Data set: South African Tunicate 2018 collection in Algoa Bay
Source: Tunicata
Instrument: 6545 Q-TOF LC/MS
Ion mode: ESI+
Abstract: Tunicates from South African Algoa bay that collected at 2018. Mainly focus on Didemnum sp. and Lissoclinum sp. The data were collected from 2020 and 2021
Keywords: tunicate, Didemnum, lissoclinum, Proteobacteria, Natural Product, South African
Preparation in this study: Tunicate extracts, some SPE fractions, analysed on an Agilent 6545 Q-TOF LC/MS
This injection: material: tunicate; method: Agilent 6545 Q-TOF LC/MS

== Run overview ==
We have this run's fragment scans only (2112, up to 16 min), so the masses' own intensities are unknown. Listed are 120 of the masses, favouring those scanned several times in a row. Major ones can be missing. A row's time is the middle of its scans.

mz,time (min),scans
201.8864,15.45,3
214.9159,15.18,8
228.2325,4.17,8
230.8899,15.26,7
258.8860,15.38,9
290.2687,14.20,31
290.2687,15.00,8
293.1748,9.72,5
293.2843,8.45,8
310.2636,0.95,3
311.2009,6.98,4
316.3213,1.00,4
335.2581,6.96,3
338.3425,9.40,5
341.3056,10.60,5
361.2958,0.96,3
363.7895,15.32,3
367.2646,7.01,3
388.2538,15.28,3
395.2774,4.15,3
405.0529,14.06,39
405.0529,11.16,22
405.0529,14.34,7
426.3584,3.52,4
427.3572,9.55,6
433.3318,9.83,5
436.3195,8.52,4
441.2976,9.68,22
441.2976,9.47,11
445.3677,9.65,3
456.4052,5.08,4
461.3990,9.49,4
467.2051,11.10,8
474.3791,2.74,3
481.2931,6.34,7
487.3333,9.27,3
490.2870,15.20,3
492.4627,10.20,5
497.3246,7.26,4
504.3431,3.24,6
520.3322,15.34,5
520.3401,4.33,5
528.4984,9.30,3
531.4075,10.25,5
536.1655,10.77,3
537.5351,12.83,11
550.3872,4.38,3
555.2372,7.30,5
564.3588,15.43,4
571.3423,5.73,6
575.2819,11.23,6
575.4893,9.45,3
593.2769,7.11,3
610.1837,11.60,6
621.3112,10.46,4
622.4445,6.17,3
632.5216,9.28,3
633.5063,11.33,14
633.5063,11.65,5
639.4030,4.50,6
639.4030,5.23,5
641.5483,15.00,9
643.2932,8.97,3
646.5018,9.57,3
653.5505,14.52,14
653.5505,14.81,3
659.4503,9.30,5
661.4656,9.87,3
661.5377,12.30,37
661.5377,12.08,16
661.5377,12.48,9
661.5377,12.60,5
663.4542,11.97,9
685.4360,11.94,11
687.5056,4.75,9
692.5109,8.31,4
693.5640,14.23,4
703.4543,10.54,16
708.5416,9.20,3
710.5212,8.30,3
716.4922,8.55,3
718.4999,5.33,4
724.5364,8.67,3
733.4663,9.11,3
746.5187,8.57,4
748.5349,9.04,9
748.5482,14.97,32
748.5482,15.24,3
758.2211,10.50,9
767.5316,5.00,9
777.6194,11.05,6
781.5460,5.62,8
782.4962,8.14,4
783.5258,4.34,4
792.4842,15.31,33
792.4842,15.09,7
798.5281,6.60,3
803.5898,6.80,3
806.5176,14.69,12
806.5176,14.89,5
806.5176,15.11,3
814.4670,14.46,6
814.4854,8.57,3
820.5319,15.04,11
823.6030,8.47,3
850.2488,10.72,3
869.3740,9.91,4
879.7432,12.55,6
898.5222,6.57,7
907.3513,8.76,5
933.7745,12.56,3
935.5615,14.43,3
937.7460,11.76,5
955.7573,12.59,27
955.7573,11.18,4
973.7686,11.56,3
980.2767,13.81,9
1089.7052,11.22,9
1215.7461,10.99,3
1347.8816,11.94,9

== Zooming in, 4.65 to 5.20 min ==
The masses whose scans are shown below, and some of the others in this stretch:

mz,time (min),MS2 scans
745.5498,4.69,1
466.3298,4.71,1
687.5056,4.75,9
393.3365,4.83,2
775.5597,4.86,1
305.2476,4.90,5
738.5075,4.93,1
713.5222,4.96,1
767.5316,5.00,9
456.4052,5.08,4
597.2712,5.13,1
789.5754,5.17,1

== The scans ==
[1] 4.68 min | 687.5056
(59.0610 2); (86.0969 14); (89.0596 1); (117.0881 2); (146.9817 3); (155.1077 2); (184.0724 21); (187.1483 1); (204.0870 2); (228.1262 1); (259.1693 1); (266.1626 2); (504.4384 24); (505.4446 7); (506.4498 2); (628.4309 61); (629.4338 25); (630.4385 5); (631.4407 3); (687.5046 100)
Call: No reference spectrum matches. Formula: undetermined. Mass differences fit C3H9N to 628.4309. Low-mass fragments fit 86.0969 C5H12N+.

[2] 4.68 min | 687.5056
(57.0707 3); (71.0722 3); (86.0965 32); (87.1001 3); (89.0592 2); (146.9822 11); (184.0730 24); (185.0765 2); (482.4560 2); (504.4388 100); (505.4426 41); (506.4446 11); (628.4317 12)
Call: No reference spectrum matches. Formula: undetermined. Mass differences fit C3H9N to 628.4317. Low-mass fragments fit 86.0965 C5H12N+.

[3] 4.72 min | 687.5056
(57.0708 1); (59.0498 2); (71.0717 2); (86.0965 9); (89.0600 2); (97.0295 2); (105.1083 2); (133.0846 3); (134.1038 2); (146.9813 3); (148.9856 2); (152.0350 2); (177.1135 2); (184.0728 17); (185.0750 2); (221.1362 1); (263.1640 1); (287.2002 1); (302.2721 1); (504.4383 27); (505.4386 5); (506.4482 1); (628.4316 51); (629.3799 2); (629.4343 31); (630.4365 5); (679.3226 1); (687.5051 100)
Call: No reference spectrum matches. Formula: undetermined. Mass differences fit C3H9N to 628.4316. Low-mass fragments fit 86.0965 C5H12N+.

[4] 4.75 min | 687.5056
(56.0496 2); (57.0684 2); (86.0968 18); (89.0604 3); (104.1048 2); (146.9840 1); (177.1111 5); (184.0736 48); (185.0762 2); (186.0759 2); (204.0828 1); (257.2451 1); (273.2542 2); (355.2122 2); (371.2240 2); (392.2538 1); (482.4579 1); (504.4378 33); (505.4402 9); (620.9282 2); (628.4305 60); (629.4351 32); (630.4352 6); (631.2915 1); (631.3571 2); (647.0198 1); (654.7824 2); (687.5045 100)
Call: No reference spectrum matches. Formula: undetermined. Mass differences fit C3H9N to 628.4305. Low-mass fragments fit 89.0604 C4H9O2+, 86.0968 C5H12N+.

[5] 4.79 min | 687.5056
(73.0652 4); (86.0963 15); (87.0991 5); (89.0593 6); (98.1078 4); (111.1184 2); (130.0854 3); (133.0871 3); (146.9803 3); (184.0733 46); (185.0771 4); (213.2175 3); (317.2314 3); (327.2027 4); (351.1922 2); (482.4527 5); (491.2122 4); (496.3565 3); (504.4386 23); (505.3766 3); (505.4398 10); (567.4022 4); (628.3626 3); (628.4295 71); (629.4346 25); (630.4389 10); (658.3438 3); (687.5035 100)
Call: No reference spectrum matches. Formula: undetermined. Mass differences fit C3H9N to 628.4295. Low-mass fragments fit 89.0593 C4H9O2+, 86.0963 C5H12N+, 73.0652 C4H9O+.

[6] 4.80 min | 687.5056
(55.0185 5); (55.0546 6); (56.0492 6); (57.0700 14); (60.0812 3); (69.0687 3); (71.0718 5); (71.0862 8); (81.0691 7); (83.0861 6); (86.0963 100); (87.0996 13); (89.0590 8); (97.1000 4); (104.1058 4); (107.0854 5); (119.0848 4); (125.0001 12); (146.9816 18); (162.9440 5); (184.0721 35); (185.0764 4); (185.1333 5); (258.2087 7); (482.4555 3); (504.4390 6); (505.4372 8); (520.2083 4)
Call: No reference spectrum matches. Formula: undetermined. Low-mass fragments fit 107.0854 C8H11+, 89.0590 C4H9O2+, 86.0963 C5H12N+, 83.0861 C6H11+, 81.0691 C6H9+, 71.0862 C5H11+, 57.0700 C4H9+, 56.0492 C3H6N+, 55.0546 C4H7+.

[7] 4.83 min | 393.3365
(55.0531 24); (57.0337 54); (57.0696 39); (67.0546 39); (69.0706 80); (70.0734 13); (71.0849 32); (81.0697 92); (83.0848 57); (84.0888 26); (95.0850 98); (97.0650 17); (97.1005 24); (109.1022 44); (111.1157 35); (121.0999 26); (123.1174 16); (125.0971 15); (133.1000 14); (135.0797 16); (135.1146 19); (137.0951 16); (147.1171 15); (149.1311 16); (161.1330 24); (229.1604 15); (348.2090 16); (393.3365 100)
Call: A weak lead: MG 22:2, C25H46O4, [M+H-H2O]+. Estimated probability 0.86.
Peaks: 57.0337 C3H5O+; 57.0696 C4H9+; 67.0546 C5H7+; 69.0706 C5H9+; 71.0849 C5H11+; 81.0697 C6H9+; 83.0848 C6H11+; 95.0850 C7H11+; 97.0650 C6H9O+; 97.1005 C7H13+; 123.1174 C9H15+; 135.0797 C9H11O+; 137.0951 C9H13O+; 147.1171 C11H15+; 161.1330 C12H17+; 393.3365 precursor

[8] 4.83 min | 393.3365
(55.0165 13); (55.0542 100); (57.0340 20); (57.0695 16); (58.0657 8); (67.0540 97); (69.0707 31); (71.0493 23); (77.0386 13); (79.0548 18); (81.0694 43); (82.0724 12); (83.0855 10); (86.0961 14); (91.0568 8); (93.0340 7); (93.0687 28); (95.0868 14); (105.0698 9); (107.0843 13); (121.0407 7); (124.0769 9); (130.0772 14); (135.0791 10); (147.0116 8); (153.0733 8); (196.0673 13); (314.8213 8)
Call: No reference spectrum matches. Formula: undetermined. Low-mass fragments fit 105.0698 C8H9+, 93.0340 C6H5O+, 86.0961 C5H12N+, 83.0855 C6H11+, 81.0694 C6H9+, 79.0548 C6H7+, 77.0386 C6H5+, 71.0493 C4H7O+, 69.0707 C5H9+, 67.0540 C5H7+, 58.0657 C3H8N+, 57.0695 C4H9+, 57.0340 C3H5O+, 55.0542 C4H7+.

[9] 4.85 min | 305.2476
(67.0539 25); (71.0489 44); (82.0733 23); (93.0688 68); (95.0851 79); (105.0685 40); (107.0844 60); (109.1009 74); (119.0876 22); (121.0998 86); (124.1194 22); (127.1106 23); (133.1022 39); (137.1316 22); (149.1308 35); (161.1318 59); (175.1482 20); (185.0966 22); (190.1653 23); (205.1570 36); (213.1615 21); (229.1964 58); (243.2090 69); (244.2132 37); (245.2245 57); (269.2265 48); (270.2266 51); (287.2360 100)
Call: Composition C20H33O2+; not identified further.

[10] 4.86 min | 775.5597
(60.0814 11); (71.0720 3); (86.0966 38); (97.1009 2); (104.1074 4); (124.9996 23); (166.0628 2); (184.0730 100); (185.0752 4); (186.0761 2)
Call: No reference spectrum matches. Formula: undetermined. Low-mass fragments fit 86.0966 C5H12N+, 60.0814 C3H10N+.

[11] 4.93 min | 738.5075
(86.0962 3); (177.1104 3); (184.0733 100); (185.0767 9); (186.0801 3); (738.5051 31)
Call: Composition C41H73NO8P+; not identified further. Estimated probability 0.99. Class: Glycerophospholipids.
Peaks: 184.0733 C5H15NO4P+; 738.5051 precursor

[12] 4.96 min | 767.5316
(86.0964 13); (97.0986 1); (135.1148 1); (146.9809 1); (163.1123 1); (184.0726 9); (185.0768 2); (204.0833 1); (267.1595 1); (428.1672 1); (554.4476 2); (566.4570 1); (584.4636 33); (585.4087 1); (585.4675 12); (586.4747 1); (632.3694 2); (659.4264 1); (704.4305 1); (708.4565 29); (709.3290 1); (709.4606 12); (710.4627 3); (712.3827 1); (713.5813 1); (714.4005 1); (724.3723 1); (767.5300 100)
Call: A weak lead: SM 35:3;O4, C40H77N2O8P, [M+Na]+. Estimated probability 0.63.
Peaks: 86.0964 C5H12N+; 163.1123 C11H15O+; 204.0833 C6H15NNaO5+; 708.4565 C37H68NNaO8P+; 767.5300 precursor

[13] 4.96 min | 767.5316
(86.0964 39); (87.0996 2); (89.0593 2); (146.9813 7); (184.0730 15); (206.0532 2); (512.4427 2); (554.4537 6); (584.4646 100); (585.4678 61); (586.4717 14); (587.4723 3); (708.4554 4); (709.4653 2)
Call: A weak lead: SM 35:3;O4, C40H77N2O8P, [M+Na]+. Estimated probability 0.64.
Peaks: 86.0964 C5H12N+; 146.9813 C2H5NaO4P+; 708.4554 C37H68NNaO8P+

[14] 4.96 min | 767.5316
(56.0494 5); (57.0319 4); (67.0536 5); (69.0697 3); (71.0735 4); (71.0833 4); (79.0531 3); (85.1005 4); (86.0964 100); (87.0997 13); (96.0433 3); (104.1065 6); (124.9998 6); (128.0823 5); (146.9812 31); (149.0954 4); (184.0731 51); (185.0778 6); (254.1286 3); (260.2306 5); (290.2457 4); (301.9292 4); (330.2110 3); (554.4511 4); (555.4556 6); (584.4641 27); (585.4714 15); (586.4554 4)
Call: A weak lead: SM 35:3;O4, C40H77N2O8P, [M+Na]+. A better scan would help confirm this. Estimated probability 0.60.
Peaks: 56.0494 C3H6N+; 67.0536 C5H7+; 85.1005 C6H13+; 86.0964 C5H12N+; 104.1065 C5H14NO+; 146.9812 C2H5NaO4P+; 149.0954 C10H13O+; 290.2457 C17H33NNaO+

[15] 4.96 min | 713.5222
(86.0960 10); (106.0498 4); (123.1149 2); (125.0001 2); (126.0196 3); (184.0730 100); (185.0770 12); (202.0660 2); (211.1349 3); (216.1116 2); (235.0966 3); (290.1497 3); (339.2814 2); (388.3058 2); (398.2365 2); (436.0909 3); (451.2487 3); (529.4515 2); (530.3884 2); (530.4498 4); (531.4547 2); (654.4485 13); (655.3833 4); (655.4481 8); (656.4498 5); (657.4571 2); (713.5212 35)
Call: Ion C39H74N2O7P+, likely [M+H]+ of C39H73N2O7P; structure open. Estimated probability 0.75. Class: Glycerophospholipids.
Peaks: 86.0960 C5H12N+; 184.0730 C5H15NO4P+; 654.4485 C36H65NO7P+; 713.5212 precursor

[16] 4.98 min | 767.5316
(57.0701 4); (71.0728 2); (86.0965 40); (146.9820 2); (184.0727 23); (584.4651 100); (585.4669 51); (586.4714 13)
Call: A weak lead: SM 35:3;O4, C40H77N2O8P, [M+Na]+. Estimated probability 0.64.
Peaks: 86.0965 C5H12N+

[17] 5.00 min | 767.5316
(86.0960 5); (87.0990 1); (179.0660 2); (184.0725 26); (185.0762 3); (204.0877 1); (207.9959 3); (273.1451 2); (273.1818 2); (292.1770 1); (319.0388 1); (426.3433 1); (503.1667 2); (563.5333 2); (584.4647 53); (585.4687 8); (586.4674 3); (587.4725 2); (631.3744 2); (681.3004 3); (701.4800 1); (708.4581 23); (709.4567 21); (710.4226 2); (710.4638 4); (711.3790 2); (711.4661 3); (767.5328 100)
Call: A weak lead: SM 35:3;O4, C40H77N2O8P, [M+Na]+. Estimated probability 0.62.
Peaks: 86.0960 C5H12N+; 179.0660 C5H11N2O5+; 708.4581 C37H68NNaO8P+; 711.4661 C36H69N2NaO8P+; 767.5328 precursor

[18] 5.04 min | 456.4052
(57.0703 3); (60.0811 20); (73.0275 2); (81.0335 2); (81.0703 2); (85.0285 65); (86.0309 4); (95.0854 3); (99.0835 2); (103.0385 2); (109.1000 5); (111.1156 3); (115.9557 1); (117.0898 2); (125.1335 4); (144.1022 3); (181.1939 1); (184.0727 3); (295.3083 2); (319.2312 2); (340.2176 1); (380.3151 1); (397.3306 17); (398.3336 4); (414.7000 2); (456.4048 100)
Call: Fragments are those of a acylcarnitine. Mass fits CAR 20:0, C27H53NO4, as [M+H]+.
Peaks: 57.0703 C4H9+; 60.0811 C3H10N+; 85.0285 C4H5O2+; 95.0854 C7H11+; 144.1022 C7H14NO2+; 397.3306 C24H45O4+; 456.4048 precursor

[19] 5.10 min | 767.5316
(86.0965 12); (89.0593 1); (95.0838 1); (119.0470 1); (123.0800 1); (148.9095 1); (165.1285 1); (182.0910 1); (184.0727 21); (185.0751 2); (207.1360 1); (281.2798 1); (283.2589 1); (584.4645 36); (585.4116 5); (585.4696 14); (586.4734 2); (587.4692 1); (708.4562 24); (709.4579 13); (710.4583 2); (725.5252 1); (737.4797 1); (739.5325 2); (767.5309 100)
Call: A weak lead: SM 35:3;O4, C40H77N2O8P, [M+Na]+. Estimated probability 0.63.
Peaks: 86.0965 C5H12N+; 708.4562 C37H68NNaO8P+; 739.5325 C39H77N2NaO7P+; 767.5309 precursor

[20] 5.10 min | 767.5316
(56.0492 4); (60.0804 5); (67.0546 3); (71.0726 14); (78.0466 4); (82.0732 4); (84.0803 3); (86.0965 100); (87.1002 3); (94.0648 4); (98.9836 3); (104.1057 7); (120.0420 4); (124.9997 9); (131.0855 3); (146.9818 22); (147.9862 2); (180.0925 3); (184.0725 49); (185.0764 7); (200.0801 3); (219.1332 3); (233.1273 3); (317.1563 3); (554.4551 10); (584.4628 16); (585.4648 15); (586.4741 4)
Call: A weak lead: SM 35:3;O4, C40H77N2O8P, [M+Na]+. A better scan would help confirm this. Estimated probability 0.60.
Peaks: 56.0492 C3H6N+; 60.0804 C3H10N+; 86.0965 C5H12N+; 146.9818 C2H5NaO4P+

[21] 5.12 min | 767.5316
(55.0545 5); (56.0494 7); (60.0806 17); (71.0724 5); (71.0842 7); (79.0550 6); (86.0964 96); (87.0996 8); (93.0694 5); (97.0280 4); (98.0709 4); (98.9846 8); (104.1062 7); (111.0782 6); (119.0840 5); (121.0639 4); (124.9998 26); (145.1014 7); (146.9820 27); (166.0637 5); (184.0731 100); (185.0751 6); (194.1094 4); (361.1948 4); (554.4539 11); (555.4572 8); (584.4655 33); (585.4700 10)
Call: Composition C40H77N2NaO8P+; not identified further. A better scan would help confirm this. Estimated probability 0.92.
Peaks: 55.0545 C4H7+; 56.0494 C3H6N+; 60.0806 C3H10N+; 79.0550 C6H7+; 86.0964 C5H12N+; 93.0694 C7H9+; 97.0280 C5H5O2+; 104.1062 C5H14NO+; 111.0782 C5H12NaO+; 121.0639 C8H9O+; 145.1014 C11H13+; 146.9820 C2H5NaO4P+

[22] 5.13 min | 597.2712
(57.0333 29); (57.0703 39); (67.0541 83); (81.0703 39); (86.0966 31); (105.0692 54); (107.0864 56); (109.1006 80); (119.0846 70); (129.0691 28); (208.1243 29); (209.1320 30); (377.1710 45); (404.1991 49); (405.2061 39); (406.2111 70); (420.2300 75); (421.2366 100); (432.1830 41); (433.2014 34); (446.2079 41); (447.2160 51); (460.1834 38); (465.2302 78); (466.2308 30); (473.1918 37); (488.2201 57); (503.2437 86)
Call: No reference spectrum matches. Formula: undetermined. Mass differences fit C5H8O4 to 465.2302, C6H8O6 to 421.2366. Low-mass fragments fit 129.0691 C10H9+, 119.0846 C9H11+, 109.1006 C8H13+, 105.0692 C8H9+, 86.0966 C5H12N+, 81.0703 C6H9+, 67.0541 C5H7+, 57.0703 C4H9+, 57.0333 C3H5O+. Often a marker: 86.0966 (leucine or isoleucine immonium); isomers are possible.

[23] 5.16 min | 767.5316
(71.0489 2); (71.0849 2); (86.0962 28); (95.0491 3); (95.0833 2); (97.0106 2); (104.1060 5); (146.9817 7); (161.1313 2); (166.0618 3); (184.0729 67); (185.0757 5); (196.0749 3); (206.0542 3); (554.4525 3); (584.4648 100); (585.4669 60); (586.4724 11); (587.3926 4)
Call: A weak lead: SM 35:3;O4, C40H77N2O8P, [M+Na]+. Estimated probability 0.63.
Peaks: 86.0962 C5H12N+; 104.1060 C5H14NO+; 146.9817 C2H5NaO4P+

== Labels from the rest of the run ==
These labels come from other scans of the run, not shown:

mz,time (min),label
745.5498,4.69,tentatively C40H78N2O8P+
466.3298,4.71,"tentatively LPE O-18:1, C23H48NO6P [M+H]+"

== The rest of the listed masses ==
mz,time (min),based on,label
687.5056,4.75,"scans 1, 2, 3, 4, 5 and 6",not assigned
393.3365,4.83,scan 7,"tentatively MG 22:2, C25H46O4 [M+H-H2O]+"
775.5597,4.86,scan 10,not assigned
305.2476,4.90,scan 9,probably C20H33O2+
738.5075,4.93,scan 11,C41H73NO8P+
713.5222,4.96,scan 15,probably C39H73N2O7P [M+H]+
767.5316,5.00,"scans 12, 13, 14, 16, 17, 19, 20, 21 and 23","tentatively SM 35:3;O4, C40H77N2O8P [M+Na]+"
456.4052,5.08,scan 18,"CAR 20:0, C27H53NO4 [M+H]+"
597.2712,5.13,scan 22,not assigned
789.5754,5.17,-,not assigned